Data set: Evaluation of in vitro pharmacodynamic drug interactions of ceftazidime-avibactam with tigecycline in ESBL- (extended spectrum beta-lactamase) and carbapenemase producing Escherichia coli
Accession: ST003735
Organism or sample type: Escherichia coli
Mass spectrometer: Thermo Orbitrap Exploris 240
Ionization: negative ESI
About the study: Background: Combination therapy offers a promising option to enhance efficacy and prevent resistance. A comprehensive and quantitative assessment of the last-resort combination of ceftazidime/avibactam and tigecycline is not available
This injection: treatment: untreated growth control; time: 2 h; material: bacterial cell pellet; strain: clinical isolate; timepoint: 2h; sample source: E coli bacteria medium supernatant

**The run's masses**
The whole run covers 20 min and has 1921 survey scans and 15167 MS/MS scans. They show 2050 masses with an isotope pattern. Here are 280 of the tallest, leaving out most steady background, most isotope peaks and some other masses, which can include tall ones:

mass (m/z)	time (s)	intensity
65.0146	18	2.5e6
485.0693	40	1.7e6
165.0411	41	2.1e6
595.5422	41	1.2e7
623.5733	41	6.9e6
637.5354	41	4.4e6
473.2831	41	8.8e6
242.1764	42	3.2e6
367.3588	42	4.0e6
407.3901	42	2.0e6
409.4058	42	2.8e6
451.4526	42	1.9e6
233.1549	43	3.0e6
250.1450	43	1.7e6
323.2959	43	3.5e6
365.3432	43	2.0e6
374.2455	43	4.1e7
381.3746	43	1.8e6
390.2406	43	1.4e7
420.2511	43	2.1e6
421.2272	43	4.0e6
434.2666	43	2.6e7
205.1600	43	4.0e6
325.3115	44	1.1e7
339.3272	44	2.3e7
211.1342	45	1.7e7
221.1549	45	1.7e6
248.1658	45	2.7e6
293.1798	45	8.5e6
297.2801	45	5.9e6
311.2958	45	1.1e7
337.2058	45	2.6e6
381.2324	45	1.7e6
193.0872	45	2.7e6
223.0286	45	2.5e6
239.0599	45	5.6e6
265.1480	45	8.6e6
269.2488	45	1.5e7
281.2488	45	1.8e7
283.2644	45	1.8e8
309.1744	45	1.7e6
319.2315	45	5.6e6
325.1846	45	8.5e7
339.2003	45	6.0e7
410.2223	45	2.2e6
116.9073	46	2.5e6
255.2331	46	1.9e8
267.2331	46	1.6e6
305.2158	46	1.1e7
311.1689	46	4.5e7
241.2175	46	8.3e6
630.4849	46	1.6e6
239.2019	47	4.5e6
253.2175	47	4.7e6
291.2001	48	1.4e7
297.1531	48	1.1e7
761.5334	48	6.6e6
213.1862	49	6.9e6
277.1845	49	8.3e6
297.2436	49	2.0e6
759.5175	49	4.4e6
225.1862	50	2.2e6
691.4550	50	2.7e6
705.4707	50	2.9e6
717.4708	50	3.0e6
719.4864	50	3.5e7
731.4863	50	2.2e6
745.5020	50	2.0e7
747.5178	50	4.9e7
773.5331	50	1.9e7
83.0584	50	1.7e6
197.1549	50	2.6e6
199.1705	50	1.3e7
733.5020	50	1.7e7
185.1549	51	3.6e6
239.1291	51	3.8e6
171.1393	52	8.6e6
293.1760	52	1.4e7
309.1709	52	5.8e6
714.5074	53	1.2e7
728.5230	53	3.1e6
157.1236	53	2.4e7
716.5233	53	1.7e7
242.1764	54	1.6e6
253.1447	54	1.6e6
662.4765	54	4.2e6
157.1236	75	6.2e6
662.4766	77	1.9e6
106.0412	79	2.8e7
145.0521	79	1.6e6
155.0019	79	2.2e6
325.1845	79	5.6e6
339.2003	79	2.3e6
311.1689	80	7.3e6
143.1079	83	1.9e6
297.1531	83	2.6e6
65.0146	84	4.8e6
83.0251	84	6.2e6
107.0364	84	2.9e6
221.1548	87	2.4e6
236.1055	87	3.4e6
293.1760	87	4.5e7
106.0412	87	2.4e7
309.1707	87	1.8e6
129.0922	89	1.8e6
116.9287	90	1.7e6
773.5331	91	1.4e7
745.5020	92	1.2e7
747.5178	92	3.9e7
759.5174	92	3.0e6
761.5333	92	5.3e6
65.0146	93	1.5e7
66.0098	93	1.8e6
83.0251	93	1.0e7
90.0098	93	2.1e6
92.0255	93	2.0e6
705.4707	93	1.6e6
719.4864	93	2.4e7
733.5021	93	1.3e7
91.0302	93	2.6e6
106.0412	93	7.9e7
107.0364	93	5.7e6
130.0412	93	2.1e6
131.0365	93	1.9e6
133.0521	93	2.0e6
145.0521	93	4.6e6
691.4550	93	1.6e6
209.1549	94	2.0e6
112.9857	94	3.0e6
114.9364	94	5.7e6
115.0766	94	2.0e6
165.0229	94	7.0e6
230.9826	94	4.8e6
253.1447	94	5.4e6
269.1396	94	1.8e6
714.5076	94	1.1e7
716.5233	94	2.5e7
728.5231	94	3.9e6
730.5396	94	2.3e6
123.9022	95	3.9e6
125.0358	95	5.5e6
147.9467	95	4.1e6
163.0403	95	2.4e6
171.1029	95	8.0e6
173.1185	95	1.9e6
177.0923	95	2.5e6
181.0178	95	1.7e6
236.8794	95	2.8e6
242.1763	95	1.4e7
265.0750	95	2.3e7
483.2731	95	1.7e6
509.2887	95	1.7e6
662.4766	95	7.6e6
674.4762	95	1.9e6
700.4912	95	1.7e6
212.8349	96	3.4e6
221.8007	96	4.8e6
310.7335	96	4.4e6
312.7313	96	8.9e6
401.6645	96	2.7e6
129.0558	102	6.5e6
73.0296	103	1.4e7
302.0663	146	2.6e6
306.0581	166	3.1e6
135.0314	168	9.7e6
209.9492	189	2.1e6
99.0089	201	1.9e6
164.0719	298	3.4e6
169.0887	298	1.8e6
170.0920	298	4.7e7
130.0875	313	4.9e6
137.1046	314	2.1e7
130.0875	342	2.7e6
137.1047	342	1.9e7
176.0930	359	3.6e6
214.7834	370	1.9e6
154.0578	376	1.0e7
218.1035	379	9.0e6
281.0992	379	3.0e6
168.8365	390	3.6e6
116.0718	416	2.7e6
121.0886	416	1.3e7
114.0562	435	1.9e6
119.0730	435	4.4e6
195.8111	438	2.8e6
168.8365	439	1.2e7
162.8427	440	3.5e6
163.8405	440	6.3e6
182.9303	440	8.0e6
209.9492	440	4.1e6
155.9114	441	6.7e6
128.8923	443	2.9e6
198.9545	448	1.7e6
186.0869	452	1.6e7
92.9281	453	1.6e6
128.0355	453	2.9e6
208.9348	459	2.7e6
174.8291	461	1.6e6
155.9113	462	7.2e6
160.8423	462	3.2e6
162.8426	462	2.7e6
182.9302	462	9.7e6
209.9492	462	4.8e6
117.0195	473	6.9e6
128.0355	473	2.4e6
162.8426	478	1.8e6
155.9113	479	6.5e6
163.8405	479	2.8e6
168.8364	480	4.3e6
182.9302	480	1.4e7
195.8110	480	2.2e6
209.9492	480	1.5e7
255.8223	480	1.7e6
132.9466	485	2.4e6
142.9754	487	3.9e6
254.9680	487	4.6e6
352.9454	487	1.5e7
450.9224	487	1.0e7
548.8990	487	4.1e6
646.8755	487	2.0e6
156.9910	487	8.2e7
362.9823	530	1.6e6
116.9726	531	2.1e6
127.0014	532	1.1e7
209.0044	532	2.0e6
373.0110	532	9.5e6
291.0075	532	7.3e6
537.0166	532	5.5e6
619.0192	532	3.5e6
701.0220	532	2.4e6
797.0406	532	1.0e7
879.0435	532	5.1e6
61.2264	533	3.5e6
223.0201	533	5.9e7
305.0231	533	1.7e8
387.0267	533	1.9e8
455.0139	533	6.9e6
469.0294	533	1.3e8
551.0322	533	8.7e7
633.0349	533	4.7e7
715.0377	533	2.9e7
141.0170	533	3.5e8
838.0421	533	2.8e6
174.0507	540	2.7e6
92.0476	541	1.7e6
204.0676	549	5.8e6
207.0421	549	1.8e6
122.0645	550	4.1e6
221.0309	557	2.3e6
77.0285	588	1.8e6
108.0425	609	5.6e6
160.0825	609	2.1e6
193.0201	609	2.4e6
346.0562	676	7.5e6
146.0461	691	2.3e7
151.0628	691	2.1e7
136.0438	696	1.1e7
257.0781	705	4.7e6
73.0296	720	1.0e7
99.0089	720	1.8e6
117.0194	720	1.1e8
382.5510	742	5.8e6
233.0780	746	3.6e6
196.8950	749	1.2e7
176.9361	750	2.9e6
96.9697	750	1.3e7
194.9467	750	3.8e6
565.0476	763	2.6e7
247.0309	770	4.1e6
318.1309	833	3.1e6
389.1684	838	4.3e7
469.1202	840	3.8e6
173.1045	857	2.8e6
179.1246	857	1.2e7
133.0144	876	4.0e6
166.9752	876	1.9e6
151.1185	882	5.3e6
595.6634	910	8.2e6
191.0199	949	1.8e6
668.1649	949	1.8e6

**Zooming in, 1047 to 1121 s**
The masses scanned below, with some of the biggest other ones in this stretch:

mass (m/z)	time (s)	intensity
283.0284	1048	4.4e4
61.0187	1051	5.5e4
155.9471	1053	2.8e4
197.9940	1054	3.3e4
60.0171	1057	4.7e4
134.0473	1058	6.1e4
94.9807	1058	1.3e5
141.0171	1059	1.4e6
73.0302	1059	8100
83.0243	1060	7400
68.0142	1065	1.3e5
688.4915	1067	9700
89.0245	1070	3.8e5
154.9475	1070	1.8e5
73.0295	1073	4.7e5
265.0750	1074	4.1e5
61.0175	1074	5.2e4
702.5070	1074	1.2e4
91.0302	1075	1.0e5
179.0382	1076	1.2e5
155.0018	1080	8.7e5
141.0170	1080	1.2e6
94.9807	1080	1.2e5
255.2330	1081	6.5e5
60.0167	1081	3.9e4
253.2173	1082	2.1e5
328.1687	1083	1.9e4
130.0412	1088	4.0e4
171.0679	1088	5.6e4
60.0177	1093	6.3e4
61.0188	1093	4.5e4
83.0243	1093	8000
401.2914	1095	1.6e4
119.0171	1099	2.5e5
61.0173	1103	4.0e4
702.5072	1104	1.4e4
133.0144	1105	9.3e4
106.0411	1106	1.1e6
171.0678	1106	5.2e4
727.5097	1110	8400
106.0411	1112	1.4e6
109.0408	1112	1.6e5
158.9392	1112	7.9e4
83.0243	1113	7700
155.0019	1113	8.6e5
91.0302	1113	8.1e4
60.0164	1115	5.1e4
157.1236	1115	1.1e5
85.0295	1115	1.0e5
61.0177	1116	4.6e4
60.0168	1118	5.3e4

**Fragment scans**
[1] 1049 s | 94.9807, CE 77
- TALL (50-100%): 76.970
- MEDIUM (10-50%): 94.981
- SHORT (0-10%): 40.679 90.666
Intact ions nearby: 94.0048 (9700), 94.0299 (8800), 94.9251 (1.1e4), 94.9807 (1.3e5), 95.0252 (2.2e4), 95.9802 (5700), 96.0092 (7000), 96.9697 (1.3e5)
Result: Ion CH3O3S-, likely [M-H]- of CH4O3S; structure open. A better scan would help confirm this. (p = 0.78).
Candidates for CH4O3S [M-H]-, with the chance of each:
- Methanesulfonic acid, CS(=O)(=O)O, p=0.29
- C=S(=O)(O)O, p=0.05
- hydroxymethanesulfinic acid, O=S(O)CO, p=0.03
- none of these, p=0.63
Fragment ions:
- 76.970: CHO2S- loss of H2O
- 94.981: CH3O3S- precursor

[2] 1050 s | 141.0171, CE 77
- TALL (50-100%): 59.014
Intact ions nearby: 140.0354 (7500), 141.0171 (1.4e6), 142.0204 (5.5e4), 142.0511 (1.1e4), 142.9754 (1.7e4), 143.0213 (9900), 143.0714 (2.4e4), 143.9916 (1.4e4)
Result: Tentative composition C4H6NaO4-. Another ion of the same compound would help confirm this. (p = 0.84).
Fragment ions:
- 59.014: C2H3O2- loss of C2H3NaO2

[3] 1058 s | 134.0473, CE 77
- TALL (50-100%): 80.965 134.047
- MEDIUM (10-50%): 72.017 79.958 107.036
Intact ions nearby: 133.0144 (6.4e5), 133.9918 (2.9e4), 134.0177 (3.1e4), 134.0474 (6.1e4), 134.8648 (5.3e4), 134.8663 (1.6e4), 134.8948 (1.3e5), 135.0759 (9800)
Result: Ion formula C5H4N5-; adduct and structure open. The spectrum may be mixed.

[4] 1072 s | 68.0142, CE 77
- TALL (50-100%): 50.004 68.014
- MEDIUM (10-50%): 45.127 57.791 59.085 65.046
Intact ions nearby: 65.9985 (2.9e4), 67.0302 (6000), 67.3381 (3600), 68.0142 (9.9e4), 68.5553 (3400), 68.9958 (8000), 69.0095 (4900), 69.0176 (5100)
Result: Ion C3H2NO-, likely [M-H]- of C3H3NO; structure open. (p = 0.90).
Fragment ions:
- 50.004: C3N- loss of H2O
- 68.014: C3H2NO- precursor

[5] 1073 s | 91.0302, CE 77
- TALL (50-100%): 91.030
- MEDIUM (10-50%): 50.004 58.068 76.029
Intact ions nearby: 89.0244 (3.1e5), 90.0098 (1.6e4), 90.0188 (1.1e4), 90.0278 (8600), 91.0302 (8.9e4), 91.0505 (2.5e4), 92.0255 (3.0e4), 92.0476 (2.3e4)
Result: Ion C5H3N2-, likely [M-H]- of C5H4N2; structure open.

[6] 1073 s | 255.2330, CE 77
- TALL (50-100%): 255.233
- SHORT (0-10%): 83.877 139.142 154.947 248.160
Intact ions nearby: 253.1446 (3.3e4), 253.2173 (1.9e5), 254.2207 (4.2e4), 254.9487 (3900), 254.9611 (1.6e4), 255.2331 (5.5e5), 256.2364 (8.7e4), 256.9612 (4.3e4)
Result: Ion formula C16H31O2-; adduct and structure open.

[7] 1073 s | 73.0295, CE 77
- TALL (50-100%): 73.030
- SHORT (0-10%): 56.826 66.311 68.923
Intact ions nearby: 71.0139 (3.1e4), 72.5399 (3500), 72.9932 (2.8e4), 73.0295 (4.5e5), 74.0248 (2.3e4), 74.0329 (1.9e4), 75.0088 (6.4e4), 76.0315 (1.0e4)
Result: Ion formula C3H5O2-; adduct and structure open. A better scan would help confirm this.

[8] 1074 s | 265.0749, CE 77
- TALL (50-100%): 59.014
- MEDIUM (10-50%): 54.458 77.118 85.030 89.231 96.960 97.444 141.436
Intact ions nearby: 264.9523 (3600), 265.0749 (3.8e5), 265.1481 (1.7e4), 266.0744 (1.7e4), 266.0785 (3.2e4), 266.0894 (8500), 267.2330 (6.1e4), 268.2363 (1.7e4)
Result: Ion C10H17O6S-, likely [M-H]- of C10H18O6S; structure open. A better scan would help confirm this. (p = 0.73).
Fragment ions:
- 59.014: C2H3O2-
- 85.030: C4H5O2-
- 96.960: HO4S-

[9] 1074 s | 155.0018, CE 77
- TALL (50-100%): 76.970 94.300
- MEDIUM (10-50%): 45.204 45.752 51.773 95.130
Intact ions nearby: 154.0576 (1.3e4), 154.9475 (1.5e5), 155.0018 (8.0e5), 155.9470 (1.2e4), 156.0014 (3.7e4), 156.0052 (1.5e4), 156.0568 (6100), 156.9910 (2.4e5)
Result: Ion formula C3H7O5S-; adduct and structure open. A better scan would help confirm this.

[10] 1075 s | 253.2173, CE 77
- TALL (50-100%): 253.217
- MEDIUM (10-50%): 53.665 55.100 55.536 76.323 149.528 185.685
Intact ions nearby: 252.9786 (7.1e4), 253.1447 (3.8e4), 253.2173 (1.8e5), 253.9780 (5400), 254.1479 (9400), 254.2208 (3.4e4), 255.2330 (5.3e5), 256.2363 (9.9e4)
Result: Ion formula C16H29O2-; adduct and structure open. A better scan would help confirm this.

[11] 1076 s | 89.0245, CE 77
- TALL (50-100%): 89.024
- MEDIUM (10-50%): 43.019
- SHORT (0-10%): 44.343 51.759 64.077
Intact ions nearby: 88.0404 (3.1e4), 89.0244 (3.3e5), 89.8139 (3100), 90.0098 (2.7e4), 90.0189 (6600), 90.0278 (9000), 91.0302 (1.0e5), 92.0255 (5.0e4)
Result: Ion formula C3H5O3-; adduct and structure open. A better scan would help confirm this. (p = 0.98).
Fragment ions:
- 43.019: C2H3O- loss of CH2O2
- 89.024: C3H5O3- precursor

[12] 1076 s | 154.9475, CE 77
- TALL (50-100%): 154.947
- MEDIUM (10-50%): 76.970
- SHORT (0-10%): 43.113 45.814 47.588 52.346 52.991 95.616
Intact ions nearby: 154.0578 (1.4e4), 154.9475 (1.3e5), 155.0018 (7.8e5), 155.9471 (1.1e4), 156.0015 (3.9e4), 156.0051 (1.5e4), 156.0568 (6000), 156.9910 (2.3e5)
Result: Tentative composition C2H3O4S2-. A better scan would help confirm this. The spectrum may be mixed.

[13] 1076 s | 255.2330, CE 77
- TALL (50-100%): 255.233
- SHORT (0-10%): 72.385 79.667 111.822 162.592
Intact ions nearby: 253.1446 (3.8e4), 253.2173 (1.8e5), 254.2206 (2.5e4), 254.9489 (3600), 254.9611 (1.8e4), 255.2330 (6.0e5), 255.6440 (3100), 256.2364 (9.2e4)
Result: Ion formula C16H31O2-; adduct and structure open. A better scan would help confirm this.

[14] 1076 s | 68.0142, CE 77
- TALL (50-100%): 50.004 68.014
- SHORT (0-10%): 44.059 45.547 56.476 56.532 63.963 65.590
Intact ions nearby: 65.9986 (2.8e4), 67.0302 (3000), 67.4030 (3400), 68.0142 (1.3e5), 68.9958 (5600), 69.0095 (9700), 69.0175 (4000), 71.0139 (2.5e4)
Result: Ion C3H2NO-, likely [M-H]- of C3H3NO; structure open. (p = 0.91).
Fragment ions:
- 50.004: C3N- loss of H2O
- 68.014: C3H2NO- precursor

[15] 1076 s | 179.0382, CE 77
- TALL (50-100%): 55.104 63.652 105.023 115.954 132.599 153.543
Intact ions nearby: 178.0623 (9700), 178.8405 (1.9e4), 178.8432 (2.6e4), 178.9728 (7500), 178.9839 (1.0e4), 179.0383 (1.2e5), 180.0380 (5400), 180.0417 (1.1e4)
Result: Tentative composition C6H11O4S-. Another ion of the same compound would help confirm this. Some main peaks are unassigned, so the spectrum may be mixed.

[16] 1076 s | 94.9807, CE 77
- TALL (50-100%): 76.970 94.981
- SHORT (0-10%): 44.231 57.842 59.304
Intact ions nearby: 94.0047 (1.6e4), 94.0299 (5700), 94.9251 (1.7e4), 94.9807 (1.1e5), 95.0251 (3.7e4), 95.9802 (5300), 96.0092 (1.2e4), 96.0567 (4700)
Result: Ion formula CH3O3S-; adduct and structure open. A better scan would help confirm this. (p = 0.98).
Candidates for CH4O3S [M-H]-, with the chance of each:
- Methanesulfonic acid, CS(=O)(=O)O, p=0.26
- C=S(=O)(O)O, p=0.06
- hydroxymethanesulfinic acid, O=S(O)CO, p=0.03
- none of these, p=0.65
Fragment ions:
- 76.970: CHO2S- loss of H2O
- 94.981: CH3O3S- precursor

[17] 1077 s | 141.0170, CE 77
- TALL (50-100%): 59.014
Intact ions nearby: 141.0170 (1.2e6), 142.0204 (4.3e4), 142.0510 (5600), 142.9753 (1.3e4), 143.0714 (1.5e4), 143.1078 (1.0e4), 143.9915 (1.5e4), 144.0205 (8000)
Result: Tentative composition C4H6NaO4-. Another ion of the same compound would help confirm this. (p = 0.84).
Fragment ions:
- 59.014: C2H3O2- loss of C2H3NaO2

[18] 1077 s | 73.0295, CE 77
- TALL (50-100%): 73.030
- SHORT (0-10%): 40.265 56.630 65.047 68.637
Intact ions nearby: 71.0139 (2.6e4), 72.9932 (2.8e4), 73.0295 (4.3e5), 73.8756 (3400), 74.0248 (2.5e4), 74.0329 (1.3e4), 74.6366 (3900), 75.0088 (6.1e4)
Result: Tentative composition C3H5O2-. A better scan would help confirm this.

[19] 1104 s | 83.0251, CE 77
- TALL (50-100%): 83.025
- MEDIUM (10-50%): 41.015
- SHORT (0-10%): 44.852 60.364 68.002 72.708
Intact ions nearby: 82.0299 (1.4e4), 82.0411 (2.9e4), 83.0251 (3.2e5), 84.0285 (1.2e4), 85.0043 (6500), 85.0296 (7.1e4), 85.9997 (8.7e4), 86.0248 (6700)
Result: Ion C3H3N2O-, likely [M-H]- of C3H4N2O; structure open. (p = 0.98).
Candidates for C3H4N2O [M-H]-, with the chance of each:
- N-cyanoacetamide, CC(=O)NC#N, p=0.43
- none of these, p=0.57
Fragment ions:
- 68.002: C2N2O-•
- 83.025: C3H3N2O- precursor

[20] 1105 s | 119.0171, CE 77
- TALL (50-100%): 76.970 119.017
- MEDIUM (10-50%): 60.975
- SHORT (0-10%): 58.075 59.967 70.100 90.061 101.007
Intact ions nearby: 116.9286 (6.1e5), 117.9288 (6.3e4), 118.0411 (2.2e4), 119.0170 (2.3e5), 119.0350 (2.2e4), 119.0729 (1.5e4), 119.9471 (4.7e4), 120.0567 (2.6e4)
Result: Tentative composition C4H7O2S-. (p = 0.51). Class: Sulfonyls.
Fragment ions:
- 60.975: CHOS- loss of C3H6O
- 76.970: CHO2S- loss of C3H6
- 101.007: C4H5OS- loss of H2O
- 119.017: C4H7O2S- precursor

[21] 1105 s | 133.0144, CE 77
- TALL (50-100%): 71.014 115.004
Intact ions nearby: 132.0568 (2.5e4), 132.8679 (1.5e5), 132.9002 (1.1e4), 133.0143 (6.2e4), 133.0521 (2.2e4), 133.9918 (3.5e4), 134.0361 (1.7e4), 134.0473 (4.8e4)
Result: Ion formula C4H5O5-; adduct and structure open. (p = 1.00).
Fragment ions:
- 71.014: C3H3O2- loss of CH2O3
- 115.004: C4H3O4- loss of H2O

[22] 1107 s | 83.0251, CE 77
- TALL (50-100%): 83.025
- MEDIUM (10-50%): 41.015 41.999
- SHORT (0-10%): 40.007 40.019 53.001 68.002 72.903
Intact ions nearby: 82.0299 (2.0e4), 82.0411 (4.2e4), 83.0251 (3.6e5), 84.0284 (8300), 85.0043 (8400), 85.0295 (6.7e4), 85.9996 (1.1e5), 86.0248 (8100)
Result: Ion C3H3N2O-, likely [M-H]- of C3H4N2O; structure open. (p = 0.97).
Candidates for C3H4N2O [M-H]-, with the chance of each:
- N-cyanoacetamide, CC(=O)NC#N, p=0.31
- none of these, p=0.69
Fragment ions:
- 40.019: C2H2N- loss of HNCO
- 41.999: CNO- loss of C2H3N
- 68.002: C2N2O-•
- 83.025: C3H3N2O- precursor

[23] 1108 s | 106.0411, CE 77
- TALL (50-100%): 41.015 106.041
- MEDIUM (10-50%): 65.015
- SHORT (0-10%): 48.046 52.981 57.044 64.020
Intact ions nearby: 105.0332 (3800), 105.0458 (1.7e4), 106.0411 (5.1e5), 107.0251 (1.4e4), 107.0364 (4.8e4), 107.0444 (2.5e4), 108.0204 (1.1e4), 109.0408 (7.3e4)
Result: Ion C5H4N3-, likely [M-H]- of C5H5N3; structure open. (p = 0.90).
Candidates for C5H5N3 [M-H]-, with the chance of each:
- 5-ethynyl-1H-imidazol-2-amine, C#Cc1cnc(N)[nH]1, p=0.10
- CC(CC#N)=NC#N (in silico), p=0.04
- none of these, p=0.86
Fragment ions:
- 64.020: C4H2N- loss of CH2N2
- 65.015: C3HN2- loss of C2H3N
- 106.041: C5H4N3- precursor

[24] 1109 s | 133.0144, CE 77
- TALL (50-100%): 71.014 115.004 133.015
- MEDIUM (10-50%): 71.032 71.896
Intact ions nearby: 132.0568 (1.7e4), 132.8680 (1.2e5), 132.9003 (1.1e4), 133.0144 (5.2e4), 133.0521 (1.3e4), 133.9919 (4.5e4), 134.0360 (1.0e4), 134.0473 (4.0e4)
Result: Ion formula C4H5O5-; adduct and structure open. (p = 1.00).
Fragment ions:
- 71.014: C3H3O2- loss of CH2O3
- 115.004: C4H3O4- loss of H2O
- 133.015: C4H5O5- precursor

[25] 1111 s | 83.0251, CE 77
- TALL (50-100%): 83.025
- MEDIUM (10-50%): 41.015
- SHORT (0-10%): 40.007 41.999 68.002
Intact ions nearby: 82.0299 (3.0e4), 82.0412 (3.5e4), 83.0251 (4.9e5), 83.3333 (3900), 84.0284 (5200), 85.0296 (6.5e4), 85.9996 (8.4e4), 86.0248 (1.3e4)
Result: Ion C3H3N2O-, likely [M-H]- of C3H4N2O; structure open. (p = 0.98).
Candidates for C3H4N2O [M-H]-, with the chance of each:
- N-cyanoacetamide, CC(=O)NC#N, p=0.43
- none of these, p=0.57
Fragment ions:
- 41.999: CNO- loss of C2H3N
- 68.002: C2N2O-•
- 83.025: C3H3N2O- precursor

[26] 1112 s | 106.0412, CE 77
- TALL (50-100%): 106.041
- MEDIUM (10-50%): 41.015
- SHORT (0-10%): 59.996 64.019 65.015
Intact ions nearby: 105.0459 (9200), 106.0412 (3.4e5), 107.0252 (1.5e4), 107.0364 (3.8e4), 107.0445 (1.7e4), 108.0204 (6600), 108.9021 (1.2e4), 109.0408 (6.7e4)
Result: Ion C5H4N3-, likely [M-H]- of C5H5N3; structure open. (p = 0.90).
Candidates for C5H5N3 [M-H]-, with the chance of each:
- 5-ethynyl-1H-imidazol-2-amine, C#Cc1cnc(N)[nH]1, p=0.10
- CC(CC#N)=NC#N (in silico), p=0.04
- none of these, p=0.86
Fragment ions:
- 64.019: C4H2N- loss of CH2N2
- 65.015: C3HN2- loss of C2H3N
- 106.041: C5H4N3- precursor

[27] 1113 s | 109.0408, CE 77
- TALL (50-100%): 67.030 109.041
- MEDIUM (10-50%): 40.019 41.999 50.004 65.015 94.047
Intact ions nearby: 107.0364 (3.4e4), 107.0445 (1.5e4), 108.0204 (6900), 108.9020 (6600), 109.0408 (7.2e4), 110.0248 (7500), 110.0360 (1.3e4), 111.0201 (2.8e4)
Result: Ion C5H5N2O-, likely [M-H]- of C5H6N2O; structure open. (p = 0.96).
Candidates for C5H6N2O [M-H]-, with the chance of each:
- N-[(Z)-2-cyanoethenyl]acetamide, CC(=O)NC=CC#N, p=0.29
- N-(1-cyanoethenyl)acetamide, C=C(C#N)NC(C)=O, p=0.08
- none of these, p=0.63
Fragment ions:
- 40.019: C2H2N- loss of C3H3NO
- 41.999: CNO- loss of C4H5N
- 50.004: C3N- loss of C2H5NO
- 65.015: C3HN2- loss of C2H4O
- 67.030: C3H3N2- loss of C2H2O
- 109.041: C5H5N2O- precursor

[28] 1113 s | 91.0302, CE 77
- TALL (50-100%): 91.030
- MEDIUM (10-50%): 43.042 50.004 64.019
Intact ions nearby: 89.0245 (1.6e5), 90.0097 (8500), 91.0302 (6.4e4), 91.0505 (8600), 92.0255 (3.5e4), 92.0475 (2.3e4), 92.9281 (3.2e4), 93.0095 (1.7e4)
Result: Ion C5H3N2-, likely [M-H]- of C5H4N2; structure open. (p = 0.95).
Candidates for C5H4N2 [M-H]-, with the chance of each:
- Pyrrole-2-carbonitrile, N#Cc1ccc[nH]1, p=0.43
- 1H-pyrrole-3-carbonitrile, N#Cc1cc[nH]c1, p=0.09
- 4-isocyanobuta-1,3-dien-1-imine, [C-]#[N+]C=CC=C=N, p=0.04
- none of these, p=0.44
Fragment ions:
- 50.004: C3N- loss of C2H3N
- 64.019: C4H2N- loss of HCN
- 91.030: C5H3N2- precursor

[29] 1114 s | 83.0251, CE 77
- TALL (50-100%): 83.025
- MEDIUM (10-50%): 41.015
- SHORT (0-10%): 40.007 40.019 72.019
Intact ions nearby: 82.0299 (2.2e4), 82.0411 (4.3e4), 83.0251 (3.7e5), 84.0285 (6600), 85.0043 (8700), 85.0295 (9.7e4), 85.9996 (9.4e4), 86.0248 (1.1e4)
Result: Ion C3H3N2O-, likely [M-H]- of C3H4N2O; structure open. (p = 0.94).
Candidates for C3H4N2O [M-H]-, with the chance of each:
- N-cyanoacetamide, CC(=O)NC#N, p=0.30
- none of these, p=0.70
Fragment ions:
- 40.019: C2H2N- loss of HNCO
- 83.025: C3H3N2O- precursor

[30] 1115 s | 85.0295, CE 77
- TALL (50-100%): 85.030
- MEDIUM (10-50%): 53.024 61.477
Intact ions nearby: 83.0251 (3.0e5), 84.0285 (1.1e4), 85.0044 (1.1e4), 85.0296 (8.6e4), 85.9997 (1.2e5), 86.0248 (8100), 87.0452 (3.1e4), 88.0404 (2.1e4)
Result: Ion formula C4H5O2-; adduct and structure open. A better scan would help confirm this.

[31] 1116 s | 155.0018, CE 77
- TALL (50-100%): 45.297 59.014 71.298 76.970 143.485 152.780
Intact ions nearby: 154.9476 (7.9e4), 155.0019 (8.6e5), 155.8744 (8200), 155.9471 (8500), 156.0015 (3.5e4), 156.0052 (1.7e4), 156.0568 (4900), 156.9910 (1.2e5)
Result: Tentative composition C3H7O5S-.

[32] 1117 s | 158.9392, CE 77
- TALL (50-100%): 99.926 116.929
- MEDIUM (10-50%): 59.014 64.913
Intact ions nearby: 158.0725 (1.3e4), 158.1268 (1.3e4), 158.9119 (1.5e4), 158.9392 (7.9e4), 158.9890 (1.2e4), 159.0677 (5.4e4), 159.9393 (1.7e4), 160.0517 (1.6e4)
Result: Likely inorganic or metal-containing ion. A better scan would help confirm this. (p = 0.78) The spectrum may be mixed.

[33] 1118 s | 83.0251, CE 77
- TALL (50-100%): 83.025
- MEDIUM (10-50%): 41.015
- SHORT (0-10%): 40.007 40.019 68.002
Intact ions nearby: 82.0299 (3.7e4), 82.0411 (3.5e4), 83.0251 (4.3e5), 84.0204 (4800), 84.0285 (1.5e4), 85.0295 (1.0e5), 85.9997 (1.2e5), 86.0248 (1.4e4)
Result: Ion C3H3N2O-, likely [M-H]- of C3H4N2O; structure open. (p = 0.98).
Candidates for C3H4N2O [M-H]-, with the chance of each:
- N-cyanoacetamide, CC(=O)NC#N, p=0.43
- none of these, p=0.57
Fragment ions:
- 40.019: C2H2N- loss of HNCO
- 68.002: C2N2O-•
- 83.025: C3H3N2O- precursor

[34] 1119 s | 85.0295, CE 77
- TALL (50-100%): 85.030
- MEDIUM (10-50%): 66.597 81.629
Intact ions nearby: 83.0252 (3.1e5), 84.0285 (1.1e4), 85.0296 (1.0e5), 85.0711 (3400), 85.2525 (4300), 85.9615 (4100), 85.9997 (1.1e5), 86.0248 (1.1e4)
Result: Ion formula C4H5O2-; adduct and structure open. A better scan would help confirm this.

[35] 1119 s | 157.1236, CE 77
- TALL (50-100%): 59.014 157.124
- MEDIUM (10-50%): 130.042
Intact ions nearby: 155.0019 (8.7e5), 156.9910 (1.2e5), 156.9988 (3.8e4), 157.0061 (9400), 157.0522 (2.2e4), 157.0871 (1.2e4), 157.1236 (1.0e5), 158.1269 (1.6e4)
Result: Ion C9H17O2-, likely [M-H]- of C9H18O2; structure open. (p = 0.98).
Fragment ions:
- 59.014: C2H3O2- loss of C7H14
- 157.124: C9H17O2- precursor

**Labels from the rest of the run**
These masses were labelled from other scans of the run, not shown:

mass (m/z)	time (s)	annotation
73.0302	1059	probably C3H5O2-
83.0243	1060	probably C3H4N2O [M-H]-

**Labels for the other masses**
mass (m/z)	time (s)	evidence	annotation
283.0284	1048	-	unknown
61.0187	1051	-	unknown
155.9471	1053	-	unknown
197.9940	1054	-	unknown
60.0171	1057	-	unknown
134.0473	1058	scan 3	probably C5H4N5- (the spectrum may be mixed)
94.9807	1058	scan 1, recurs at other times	probably CH4O3S [M-H]- (perhaps background, or a peak's tail)
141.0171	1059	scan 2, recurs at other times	tentatively C4H6NaO4- (perhaps background, or a peak's tail)
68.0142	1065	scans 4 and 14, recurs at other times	probably C3H3NO [M-H]- (perhaps background, or a peak's tail)
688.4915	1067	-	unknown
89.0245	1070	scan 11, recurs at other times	probably C3H5O3- (perhaps background, or a peak's tail)
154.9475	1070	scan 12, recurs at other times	tentatively C2H3O4S2- (the spectrum may be mixed) (perhaps background, or a peak's tail)
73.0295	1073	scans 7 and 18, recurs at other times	probably C3H5O2- (perhaps background, or a peak's tail)
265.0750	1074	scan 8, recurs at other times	probably C10H18O6S [M-H]- (perhaps background, or a peak's tail)
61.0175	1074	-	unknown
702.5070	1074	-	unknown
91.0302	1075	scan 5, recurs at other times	probably C5H4N2 [M-H]- (perhaps background, or a peak's tail)
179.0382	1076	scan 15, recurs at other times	tentatively C6H11O4S- (the spectrum may be mixed) (perhaps background, or a peak's tail)
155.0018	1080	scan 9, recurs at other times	probably C3H7O5S- (perhaps background, or a peak's tail)
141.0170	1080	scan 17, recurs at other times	tentatively C4H6NaO4- (perhaps background, or a peak's tail)
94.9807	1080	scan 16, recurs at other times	probably CH3O3S- (perhaps background, or a peak's tail)
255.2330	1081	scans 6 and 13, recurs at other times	probably C16H31O2- (perhaps background, or a peak's tail)
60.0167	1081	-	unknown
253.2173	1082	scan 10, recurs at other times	probably C16H29O2- (perhaps background, or a peak's tail)
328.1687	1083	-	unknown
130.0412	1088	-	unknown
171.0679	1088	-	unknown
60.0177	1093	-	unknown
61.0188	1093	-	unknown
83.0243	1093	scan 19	probably C3H4N2O [M-H]-
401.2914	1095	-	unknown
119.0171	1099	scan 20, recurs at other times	tentatively C4H7O2S- (perhaps background, or a peak's tail)
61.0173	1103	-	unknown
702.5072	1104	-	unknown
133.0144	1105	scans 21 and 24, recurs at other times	C4H5O5- (perhaps background, or a peak's tail)
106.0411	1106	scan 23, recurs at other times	probably C5H5N3 [M-H]- (perhaps background, or a peak's tail)
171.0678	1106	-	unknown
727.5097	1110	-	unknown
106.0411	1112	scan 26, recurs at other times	probably C5H5N3 [M-H]- (perhaps background, or a peak's tail)
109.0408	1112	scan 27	probably C5H6N2O [M-H]-
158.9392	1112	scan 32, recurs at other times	probably an inorganic or metal-containing ion (perhaps background, or a peak's tail)
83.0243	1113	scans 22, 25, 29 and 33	probably C3H4N2O [M-H]-
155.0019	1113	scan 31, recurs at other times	tentatively C3H7O5S- (perhaps background, or a peak's tail)
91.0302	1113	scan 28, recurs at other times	probably C5H4N2 [M-H]- (perhaps background, or a peak's tail)
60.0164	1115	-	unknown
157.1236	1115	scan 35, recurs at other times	probably C9H18O2 [M-H]- (perhaps background, or a peak's tail)
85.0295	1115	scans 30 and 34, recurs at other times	probably C4H5O2- (perhaps background, or a peak's tail)
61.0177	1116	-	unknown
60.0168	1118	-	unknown